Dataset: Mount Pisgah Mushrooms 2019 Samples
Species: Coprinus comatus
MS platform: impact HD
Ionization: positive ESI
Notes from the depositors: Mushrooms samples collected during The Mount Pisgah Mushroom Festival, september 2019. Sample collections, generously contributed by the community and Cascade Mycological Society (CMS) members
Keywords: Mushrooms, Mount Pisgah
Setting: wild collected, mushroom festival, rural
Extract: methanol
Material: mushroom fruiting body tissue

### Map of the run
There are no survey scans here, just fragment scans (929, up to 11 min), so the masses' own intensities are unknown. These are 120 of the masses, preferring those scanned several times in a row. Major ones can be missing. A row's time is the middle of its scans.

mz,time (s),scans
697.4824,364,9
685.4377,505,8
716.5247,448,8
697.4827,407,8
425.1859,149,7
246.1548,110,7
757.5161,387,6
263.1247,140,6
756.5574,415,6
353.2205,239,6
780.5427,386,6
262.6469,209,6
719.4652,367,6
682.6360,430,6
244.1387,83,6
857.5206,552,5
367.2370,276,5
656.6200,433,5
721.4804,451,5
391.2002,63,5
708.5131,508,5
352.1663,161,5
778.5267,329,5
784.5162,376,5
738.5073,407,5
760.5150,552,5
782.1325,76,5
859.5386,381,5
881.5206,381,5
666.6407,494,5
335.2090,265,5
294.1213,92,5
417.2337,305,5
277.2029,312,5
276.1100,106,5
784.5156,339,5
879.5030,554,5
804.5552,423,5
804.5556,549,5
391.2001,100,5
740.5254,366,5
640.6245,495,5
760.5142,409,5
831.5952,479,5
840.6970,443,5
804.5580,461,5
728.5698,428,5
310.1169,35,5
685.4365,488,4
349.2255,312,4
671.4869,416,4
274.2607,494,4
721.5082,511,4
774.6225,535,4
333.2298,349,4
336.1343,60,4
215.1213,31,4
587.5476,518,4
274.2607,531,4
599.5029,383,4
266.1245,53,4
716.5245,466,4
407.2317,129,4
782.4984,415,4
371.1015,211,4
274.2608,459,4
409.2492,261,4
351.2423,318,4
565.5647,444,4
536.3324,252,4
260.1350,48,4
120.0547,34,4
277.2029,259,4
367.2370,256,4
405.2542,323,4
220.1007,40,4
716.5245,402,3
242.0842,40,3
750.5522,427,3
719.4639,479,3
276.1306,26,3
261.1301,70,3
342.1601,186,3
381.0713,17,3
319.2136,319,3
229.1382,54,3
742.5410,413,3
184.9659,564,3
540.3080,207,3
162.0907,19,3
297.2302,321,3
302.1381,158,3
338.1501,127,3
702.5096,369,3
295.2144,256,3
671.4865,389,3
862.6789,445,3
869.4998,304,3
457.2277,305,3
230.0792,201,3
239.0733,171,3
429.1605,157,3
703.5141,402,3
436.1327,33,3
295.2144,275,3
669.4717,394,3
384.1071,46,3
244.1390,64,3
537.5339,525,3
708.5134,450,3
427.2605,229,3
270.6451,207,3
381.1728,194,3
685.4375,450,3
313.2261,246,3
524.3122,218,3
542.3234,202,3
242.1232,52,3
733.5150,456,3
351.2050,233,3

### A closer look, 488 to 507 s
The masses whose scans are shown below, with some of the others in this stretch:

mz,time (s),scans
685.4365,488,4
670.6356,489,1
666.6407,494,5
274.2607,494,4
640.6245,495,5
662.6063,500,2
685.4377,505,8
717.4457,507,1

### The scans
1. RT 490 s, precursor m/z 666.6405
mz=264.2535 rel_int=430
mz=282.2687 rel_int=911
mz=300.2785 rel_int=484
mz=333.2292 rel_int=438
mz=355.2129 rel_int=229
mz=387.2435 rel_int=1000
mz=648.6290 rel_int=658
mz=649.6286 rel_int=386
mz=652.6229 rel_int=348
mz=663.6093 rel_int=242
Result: Composition C42H84NO4+; not identified further. This scan alone may not settle the call. Some main peaks are unassigned, so the spectrum may be mixed.

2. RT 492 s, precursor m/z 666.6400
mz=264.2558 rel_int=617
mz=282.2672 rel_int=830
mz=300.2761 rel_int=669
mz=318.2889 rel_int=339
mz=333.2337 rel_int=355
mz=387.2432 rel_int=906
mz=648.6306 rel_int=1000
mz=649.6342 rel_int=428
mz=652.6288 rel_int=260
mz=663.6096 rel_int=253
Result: Best ion formula, uncertain: C42H84NO4+. Some main peaks are unassigned, so the spectrum may be mixed.

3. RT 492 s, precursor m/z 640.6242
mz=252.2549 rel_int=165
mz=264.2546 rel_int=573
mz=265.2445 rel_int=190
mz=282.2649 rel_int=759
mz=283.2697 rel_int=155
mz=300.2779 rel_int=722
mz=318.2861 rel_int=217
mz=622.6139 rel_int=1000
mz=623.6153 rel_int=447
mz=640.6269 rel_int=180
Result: Ion C40H82NO4+, likely [M+H]+ of C40H81NO4; structure open. Some main peaks are unassigned, so the spectrum may be mixed.

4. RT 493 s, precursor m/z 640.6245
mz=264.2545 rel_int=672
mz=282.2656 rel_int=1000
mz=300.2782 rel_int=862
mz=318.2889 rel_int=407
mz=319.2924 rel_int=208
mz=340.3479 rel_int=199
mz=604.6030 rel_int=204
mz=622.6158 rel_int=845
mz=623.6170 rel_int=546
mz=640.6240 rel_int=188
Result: Composition C40H82NO4+; not identified further.

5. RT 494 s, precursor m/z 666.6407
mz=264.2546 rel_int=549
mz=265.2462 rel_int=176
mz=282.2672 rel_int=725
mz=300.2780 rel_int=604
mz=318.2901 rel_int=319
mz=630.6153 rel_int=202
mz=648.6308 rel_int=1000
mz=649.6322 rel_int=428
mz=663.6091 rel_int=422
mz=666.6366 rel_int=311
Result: Likely the lipid Cer 42:1;O3 (C42H83NO4, [M+H]+). Some main peaks are unassigned, so the spectrum may be mixed.

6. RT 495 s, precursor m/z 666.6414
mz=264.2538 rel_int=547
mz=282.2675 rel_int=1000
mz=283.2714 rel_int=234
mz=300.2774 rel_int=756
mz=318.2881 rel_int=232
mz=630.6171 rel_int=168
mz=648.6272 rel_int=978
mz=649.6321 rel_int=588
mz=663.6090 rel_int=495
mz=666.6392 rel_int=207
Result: Composition C42H84NO4+; not identified further. Some main peaks are unassigned, so the spectrum may be mixed.

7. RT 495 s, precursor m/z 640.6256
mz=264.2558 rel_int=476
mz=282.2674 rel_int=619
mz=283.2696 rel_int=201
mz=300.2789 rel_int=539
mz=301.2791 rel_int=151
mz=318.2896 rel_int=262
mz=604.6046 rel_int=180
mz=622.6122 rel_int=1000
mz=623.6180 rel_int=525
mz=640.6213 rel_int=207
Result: Ion C40H82NO4+, likely [M+H]+ of C40H81NO4; structure open.

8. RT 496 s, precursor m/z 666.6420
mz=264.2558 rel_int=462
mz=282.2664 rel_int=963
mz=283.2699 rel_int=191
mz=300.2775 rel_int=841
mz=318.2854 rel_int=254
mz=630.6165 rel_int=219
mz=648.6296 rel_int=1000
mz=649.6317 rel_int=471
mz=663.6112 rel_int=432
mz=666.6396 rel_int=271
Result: Likely the lipid Cer 42:1;O3 (C42H83NO4, [M+H]+). Some main peaks are unassigned, so the spectrum may be mixed.

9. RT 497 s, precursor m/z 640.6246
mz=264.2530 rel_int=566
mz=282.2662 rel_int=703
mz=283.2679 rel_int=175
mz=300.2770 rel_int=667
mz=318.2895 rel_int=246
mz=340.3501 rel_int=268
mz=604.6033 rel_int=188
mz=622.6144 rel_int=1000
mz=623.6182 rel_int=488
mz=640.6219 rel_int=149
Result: Ion C40H82NO4+, likely [M+H]+ of C40H81NO4; structure open.

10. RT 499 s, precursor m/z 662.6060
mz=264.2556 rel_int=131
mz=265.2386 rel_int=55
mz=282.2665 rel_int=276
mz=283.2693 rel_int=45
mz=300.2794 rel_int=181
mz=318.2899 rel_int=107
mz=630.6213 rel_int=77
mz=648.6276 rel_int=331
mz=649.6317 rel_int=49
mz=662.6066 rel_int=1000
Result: Comes out with scan 3, and the two masses fit one molecule, C40H81NO4, as [M+H]+ there and [M+Na]+ here. The ion is then C40H81NNaO4+.

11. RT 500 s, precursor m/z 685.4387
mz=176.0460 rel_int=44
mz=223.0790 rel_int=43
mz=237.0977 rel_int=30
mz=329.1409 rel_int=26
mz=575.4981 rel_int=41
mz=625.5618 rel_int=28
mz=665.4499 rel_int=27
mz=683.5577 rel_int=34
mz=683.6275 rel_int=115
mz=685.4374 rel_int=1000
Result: Best ion formula, uncertain: C42H63NaO4P+. This ion alone may not settle the call.

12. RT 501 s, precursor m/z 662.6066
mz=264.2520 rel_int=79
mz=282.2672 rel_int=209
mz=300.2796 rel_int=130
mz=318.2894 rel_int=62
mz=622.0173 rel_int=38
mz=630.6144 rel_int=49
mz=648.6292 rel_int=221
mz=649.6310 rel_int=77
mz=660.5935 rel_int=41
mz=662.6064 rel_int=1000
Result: Comes out with scan 3, and the two masses fit one molecule, C40H81NO4, as [M+H]+ there and [M+Na]+ here. The ion is then C40H81NNaO4+.

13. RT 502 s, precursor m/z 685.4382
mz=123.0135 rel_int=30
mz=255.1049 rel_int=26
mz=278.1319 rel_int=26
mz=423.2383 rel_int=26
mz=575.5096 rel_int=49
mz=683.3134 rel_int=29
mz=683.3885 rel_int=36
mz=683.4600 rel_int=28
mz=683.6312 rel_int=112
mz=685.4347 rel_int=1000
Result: Best ion formula, uncertain: C42H63NaO4P+. This ion alone may not settle the call.

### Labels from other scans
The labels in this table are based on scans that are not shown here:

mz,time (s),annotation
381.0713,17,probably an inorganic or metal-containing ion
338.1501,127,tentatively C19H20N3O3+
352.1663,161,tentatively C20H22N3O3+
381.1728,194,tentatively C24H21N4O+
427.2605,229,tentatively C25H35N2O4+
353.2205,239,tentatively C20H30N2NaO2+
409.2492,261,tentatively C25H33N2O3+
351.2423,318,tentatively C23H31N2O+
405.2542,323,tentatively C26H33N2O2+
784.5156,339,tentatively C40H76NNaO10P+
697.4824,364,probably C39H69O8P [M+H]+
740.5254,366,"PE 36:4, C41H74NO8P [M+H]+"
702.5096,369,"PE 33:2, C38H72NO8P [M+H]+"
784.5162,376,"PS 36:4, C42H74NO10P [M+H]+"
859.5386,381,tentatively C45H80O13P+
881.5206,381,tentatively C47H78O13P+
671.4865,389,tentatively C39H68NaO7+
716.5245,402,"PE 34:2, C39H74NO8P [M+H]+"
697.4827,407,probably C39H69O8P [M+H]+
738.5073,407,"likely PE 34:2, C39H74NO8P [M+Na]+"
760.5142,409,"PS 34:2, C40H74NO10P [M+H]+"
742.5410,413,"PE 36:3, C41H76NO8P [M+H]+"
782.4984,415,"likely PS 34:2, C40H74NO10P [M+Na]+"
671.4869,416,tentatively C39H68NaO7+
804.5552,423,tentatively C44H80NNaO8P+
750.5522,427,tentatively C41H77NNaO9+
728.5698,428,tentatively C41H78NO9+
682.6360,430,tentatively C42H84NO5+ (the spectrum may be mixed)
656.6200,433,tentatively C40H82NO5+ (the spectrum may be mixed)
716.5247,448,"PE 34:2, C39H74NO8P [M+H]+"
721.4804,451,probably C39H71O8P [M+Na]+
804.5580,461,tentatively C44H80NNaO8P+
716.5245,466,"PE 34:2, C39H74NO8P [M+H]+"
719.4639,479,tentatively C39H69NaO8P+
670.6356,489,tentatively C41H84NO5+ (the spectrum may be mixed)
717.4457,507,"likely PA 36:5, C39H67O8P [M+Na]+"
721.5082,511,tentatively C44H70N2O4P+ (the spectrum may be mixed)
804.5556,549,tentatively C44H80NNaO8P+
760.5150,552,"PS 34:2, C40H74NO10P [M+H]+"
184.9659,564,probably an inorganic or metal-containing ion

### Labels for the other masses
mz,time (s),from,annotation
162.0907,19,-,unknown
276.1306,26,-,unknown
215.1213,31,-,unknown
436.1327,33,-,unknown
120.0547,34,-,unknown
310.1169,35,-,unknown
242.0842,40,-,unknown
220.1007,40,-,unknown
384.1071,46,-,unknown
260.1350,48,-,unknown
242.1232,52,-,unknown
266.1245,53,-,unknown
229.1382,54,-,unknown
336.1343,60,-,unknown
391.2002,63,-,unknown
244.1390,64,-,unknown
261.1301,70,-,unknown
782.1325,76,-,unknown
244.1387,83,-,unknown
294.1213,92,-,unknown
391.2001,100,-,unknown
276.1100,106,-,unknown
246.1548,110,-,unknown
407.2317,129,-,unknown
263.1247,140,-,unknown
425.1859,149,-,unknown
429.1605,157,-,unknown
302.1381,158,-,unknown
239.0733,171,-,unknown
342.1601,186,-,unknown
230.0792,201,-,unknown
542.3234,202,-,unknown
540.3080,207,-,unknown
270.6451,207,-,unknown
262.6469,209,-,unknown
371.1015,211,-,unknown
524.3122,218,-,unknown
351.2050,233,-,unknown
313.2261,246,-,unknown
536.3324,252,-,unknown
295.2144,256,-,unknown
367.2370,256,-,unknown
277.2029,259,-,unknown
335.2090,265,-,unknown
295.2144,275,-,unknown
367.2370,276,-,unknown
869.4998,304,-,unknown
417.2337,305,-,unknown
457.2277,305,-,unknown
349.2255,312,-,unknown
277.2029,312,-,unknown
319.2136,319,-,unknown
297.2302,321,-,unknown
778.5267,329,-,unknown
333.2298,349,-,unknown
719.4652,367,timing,probably [M+Na]+ of the molecule that gives 697.4824 (C39H69O8P)
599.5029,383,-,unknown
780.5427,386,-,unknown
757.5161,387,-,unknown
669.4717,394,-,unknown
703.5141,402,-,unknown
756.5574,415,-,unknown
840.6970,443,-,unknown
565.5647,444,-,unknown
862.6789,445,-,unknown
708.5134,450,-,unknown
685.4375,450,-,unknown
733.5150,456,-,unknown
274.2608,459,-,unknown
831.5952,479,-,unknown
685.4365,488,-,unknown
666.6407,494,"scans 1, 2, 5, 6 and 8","likely Cer 42:1;O3, C42H83NO4 [M+H]+ (the spectrum may be mixed)"
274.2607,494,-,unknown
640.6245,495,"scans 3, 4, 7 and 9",probably C40H81NO4 [M+H]+ (the spectrum may be mixed)
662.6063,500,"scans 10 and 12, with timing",probably [M+Na]+ of the molecule that gives 640.6245 (C40H81NO4)
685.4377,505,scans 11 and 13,tentatively C42H63NaO4P+
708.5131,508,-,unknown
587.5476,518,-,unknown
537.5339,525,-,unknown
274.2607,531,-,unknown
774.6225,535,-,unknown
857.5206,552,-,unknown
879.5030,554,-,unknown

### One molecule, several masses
- At 364 s, 2 masses probably come from one molecule, C39H69O8P: 697.4824 [M+H]+ and 719.4652 [M+Na]+.
- At 495 s, 2 masses probably come from one molecule, C40H81NO4: 640.6245 [M+H]+ and 662.6063 [M+Na]+.